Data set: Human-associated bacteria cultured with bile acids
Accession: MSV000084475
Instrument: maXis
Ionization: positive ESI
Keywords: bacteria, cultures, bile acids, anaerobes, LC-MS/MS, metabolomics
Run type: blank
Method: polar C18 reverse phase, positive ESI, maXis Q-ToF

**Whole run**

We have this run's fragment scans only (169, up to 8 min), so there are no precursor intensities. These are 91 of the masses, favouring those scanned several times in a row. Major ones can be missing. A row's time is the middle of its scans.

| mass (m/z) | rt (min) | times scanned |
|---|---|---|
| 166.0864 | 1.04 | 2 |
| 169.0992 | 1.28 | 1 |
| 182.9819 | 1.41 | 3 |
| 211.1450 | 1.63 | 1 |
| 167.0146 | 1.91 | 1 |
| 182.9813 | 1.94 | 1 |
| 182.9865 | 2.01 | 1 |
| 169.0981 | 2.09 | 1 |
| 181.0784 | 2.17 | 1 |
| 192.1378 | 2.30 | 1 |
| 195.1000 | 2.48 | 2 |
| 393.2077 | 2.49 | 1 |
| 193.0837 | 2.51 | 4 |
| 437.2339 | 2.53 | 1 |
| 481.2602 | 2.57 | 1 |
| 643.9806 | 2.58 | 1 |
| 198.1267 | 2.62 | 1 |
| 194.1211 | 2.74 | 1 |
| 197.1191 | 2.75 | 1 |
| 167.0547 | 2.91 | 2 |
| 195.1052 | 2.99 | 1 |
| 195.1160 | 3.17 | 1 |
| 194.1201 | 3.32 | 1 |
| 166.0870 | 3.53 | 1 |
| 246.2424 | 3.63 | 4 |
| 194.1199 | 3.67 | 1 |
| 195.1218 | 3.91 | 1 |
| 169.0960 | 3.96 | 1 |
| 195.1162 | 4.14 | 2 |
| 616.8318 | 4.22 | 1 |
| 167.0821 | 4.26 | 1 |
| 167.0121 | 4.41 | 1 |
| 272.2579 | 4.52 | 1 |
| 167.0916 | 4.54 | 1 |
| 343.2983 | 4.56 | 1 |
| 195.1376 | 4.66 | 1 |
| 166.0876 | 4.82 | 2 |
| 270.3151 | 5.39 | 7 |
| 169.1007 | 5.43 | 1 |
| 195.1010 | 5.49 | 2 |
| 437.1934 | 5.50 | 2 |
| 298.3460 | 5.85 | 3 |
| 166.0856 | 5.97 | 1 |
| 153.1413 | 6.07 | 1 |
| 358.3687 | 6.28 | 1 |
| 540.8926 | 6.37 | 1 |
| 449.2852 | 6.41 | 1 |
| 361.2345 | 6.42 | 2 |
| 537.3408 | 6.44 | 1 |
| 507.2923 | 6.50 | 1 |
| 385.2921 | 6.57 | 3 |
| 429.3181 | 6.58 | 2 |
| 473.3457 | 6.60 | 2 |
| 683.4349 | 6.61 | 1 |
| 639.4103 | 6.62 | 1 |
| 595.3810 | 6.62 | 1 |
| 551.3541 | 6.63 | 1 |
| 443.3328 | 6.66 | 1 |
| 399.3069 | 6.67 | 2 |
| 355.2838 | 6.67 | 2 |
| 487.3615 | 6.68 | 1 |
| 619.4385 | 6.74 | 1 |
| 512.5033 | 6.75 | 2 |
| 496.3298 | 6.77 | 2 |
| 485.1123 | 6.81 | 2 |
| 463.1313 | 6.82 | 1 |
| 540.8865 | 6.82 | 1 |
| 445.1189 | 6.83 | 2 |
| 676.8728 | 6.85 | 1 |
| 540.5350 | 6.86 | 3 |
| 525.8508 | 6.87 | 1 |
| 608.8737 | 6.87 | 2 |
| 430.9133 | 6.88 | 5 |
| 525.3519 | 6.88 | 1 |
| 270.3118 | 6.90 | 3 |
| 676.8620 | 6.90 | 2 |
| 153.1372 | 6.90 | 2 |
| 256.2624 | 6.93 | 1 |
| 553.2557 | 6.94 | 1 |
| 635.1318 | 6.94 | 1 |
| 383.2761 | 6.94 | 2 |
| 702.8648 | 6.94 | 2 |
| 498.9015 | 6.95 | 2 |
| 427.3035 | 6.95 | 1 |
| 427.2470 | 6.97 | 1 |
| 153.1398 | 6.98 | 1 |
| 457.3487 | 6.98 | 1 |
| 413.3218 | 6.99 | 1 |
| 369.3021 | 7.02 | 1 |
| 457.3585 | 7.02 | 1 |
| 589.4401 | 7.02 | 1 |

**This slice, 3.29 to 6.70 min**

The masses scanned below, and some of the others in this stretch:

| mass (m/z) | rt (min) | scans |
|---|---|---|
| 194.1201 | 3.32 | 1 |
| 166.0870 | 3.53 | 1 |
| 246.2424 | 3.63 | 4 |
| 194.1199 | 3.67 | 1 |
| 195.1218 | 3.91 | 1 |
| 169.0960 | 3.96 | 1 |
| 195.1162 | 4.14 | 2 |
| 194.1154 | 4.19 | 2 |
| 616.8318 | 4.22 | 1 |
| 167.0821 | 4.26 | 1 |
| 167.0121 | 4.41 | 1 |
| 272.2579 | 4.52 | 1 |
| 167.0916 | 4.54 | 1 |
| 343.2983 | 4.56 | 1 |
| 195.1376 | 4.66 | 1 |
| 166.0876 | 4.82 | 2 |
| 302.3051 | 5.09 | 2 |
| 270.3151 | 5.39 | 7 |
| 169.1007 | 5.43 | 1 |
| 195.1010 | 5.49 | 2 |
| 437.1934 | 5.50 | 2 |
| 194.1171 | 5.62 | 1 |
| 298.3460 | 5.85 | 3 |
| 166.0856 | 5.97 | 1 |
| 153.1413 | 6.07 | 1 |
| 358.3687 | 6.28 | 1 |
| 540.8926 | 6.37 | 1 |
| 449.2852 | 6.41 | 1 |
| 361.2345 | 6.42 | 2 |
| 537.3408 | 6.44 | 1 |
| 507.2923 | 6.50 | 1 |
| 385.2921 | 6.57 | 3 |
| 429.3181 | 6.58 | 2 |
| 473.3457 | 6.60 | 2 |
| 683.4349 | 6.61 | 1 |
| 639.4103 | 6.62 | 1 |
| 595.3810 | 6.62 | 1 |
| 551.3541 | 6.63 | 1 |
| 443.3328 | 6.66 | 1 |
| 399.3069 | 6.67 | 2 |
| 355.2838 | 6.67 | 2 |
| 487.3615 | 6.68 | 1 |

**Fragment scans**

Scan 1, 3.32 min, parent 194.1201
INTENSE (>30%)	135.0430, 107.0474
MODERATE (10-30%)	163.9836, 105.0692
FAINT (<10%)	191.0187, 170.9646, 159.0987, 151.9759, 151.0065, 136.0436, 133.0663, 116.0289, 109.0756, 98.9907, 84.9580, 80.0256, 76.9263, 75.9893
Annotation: No formula scored well. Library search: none.

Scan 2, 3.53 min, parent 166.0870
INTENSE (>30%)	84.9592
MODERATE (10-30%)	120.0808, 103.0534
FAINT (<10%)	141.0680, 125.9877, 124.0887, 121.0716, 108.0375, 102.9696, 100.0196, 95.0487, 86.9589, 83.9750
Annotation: Ion C9H12NO2+, likely [M+H]+ of C9H11NO2; structure open. Much of the strong signal is not assigned to this ion.

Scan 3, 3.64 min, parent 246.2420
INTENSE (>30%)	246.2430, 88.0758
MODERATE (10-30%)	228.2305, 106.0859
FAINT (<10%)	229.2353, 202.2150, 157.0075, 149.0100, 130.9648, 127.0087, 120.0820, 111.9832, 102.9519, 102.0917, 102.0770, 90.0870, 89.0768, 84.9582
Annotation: Ion formula C14H32NO2+; adduct and structure open. This scan alone may not settle the call. Confidence 0.96.

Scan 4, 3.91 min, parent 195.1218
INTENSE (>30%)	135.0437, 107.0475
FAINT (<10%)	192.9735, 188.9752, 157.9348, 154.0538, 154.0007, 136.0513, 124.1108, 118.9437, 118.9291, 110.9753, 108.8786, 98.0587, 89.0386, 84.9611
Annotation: Tentative composition C11H16NO2+. What was isolated is the M+1 isotope of that ion. Confidence 0.75.

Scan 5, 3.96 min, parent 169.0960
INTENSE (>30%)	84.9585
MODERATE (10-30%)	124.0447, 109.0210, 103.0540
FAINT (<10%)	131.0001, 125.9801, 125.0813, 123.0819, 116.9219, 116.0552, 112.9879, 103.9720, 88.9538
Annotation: Fragments with one fitting formula: 125.0813 C5H9N4+. No formula scored well. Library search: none.

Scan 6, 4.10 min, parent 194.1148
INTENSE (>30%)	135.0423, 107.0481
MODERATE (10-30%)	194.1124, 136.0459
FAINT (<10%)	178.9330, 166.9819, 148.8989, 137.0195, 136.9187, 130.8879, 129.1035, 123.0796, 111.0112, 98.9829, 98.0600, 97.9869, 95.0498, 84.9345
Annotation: Losses from the precursor: C3H9N to 135.0423. No formula scored well. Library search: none.

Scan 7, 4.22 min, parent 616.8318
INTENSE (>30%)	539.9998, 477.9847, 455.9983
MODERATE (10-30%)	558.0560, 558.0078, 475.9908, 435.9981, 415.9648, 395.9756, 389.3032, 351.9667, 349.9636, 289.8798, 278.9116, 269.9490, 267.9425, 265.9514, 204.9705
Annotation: Reads as inorganic or metal-containing ion. Confidence 0.65.

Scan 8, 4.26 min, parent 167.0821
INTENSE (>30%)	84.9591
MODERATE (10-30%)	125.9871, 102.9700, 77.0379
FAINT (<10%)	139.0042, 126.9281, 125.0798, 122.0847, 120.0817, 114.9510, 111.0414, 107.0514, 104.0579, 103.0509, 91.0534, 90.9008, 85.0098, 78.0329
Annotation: Fragments with one fitting formula: 120.0817 C8H10N+, 91.0534 C7H7+, 78.0329 C5H4N+, 77.0379 C6H5+. No formula scored well. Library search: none.

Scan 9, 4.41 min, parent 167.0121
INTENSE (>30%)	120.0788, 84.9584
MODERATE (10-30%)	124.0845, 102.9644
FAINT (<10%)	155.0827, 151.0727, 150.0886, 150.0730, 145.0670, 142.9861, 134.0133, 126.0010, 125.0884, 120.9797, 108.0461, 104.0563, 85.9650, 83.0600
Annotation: Reads as inorganic or metal-containing ion. This scan alone may not settle the call. Confidence 0.65.

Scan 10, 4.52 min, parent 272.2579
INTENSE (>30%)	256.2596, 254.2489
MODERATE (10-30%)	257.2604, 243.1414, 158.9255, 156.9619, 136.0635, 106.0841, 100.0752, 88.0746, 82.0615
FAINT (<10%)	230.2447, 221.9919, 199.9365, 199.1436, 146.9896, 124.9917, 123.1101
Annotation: Ion C16H34NO2+, likely [M+H]+ of C16H33NO2; structure open.

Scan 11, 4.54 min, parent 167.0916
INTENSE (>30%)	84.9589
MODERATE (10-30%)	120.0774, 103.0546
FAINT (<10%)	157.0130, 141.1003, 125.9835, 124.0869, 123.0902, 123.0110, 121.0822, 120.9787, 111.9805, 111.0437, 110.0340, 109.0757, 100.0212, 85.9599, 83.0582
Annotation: Fragments with one fitting formula: 109.0757 C6H9N2+. No formula scored well. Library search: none.

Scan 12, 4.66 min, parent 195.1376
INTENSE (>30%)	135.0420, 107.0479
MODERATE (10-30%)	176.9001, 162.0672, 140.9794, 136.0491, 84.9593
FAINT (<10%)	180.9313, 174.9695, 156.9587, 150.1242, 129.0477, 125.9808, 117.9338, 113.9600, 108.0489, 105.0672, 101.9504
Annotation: Tentative composition C12H19O2+. This scan alone may not settle the call. Much of the strong signal is not assigned to this ion.

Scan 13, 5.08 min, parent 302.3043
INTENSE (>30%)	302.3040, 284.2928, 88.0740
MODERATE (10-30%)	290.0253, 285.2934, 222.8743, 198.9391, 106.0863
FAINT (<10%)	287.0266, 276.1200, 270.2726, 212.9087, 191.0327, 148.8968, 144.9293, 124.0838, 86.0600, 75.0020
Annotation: Ion formula C18H40NO2+; adduct and structure open. This scan alone may not settle the call.

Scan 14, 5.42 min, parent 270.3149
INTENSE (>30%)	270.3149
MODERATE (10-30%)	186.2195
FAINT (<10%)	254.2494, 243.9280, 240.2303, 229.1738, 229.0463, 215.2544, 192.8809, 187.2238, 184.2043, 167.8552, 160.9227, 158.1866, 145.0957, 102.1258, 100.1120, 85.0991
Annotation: Ion formula C18H40N+; adduct and structure open. This scan alone may not settle the call.

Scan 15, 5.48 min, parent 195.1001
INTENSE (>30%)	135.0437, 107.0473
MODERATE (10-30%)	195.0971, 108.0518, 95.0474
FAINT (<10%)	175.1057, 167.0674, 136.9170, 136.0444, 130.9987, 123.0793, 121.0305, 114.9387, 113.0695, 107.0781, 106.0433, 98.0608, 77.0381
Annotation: Tentative composition C9H16NaO3+. This scan alone may not settle the call. Much of the strong signal is not assigned to this ion.

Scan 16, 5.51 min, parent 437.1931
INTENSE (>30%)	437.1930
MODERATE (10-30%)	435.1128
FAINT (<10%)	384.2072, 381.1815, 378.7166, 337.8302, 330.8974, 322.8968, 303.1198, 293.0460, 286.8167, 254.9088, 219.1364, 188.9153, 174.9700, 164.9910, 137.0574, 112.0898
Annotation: Tentative composition C24H30NaO6+.

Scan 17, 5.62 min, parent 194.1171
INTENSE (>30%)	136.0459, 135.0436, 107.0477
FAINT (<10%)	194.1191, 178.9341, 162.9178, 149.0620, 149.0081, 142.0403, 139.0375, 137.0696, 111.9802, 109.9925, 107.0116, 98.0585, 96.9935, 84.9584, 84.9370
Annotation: Ion formula C11H16NO2+; adduct and structure open. This scan alone may not settle the call.

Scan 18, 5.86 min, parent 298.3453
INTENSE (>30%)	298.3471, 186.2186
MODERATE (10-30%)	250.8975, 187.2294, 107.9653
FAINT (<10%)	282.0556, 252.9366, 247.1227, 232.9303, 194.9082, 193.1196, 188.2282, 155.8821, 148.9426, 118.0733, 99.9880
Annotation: Ion formula C20H44N+; adduct and structure open. This scan alone may not settle the call.

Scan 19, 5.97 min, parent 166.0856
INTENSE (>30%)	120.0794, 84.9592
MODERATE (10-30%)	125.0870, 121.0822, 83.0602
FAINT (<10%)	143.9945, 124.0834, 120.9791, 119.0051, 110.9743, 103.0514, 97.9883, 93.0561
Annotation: Tentative composition C9H12NO2+. This scan alone may not settle the call. Much of the strong signal is not assigned to this ion.

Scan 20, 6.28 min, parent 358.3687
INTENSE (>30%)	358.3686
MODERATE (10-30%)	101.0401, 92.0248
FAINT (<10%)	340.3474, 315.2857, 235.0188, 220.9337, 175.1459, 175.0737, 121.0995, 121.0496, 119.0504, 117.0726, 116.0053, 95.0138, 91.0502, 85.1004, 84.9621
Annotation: Ion formula C22H48NO2+; adduct and structure open. This scan alone may not settle the call.

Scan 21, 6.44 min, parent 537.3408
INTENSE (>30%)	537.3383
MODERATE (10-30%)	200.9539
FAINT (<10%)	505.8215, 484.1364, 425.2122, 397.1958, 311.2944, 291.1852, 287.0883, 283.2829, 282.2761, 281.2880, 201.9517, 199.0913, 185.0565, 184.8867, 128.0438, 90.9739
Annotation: Tentative composition C28H50NaO8+. This scan alone may not settle the call.

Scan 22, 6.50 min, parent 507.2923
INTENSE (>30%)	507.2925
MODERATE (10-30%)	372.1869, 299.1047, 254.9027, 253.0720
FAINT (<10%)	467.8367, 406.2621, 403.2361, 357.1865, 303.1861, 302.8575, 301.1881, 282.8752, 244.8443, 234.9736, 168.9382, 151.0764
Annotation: Tentative composition C26H44NaO8+. This scan alone may not settle the call.

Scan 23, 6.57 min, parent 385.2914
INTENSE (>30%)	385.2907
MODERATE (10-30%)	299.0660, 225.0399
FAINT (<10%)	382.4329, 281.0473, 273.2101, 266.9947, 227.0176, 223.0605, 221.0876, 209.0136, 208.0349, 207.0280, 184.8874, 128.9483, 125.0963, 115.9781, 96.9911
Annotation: Reads as siloxane background ion. This scan alone may not settle the call. Confidence 0.91.

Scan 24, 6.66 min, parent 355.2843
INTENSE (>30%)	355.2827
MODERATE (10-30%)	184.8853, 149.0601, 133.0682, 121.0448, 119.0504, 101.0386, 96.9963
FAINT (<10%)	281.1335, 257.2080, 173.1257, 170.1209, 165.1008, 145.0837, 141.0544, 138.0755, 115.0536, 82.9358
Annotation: Tentative composition C21H39O4+. This scan alone may not settle the call.

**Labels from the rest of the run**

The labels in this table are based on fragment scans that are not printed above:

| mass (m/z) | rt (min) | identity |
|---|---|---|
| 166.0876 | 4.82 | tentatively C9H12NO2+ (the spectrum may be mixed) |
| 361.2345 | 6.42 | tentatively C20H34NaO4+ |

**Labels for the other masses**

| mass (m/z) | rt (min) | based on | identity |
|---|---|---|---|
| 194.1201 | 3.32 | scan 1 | unknown |
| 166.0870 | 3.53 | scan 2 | probably C9H11NO2 [M+H]+ (the spectrum may be mixed) |
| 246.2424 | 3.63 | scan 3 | probably C14H32NO2+ |
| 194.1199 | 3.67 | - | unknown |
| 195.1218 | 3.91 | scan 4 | perhaps an isotope peak of C11H16NO2+ |
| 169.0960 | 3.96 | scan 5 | unknown |
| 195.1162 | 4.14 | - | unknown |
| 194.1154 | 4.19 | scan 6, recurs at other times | unknown (perhaps background, or a peak's tail) |
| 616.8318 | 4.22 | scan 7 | probably an inorganic or metal-containing ion |
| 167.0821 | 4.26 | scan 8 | unknown |
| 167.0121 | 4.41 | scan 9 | probably an inorganic or metal-containing ion |
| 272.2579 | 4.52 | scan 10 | probably C16H33NO2 [M+H]+ |
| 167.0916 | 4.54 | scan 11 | unknown |
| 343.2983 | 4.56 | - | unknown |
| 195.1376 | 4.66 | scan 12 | tentatively C12H19O2+ (the spectrum may be mixed) |
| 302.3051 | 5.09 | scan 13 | probably C18H40NO2+ |
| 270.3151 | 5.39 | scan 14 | probably C18H40N+ |
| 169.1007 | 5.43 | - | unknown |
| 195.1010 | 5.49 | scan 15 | tentatively C9H16NaO3+ (the spectrum may be mixed) |
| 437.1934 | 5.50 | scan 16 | tentatively C24H30NaO6+ |
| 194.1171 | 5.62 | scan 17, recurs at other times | probably C11H16NO2+ (perhaps background, or a peak's tail) |
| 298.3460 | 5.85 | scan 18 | probably C20H44N+ |
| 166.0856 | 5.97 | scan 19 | tentatively C9H12NO2+ (the spectrum may be mixed) |
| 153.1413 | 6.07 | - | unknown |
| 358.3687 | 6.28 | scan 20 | probably C22H48NO2+ |
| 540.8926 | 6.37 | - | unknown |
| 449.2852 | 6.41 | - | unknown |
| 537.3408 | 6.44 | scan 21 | tentatively C28H50NaO8+ |
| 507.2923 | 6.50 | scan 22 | tentatively C26H44NaO8+ |
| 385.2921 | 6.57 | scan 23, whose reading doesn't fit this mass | unknown |
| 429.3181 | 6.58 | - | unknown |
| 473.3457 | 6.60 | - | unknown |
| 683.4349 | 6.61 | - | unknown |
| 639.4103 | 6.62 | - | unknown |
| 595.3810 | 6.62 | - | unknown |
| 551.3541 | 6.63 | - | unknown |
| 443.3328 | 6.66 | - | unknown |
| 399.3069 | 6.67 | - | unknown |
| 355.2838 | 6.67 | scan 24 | tentatively C21H39O4+ |
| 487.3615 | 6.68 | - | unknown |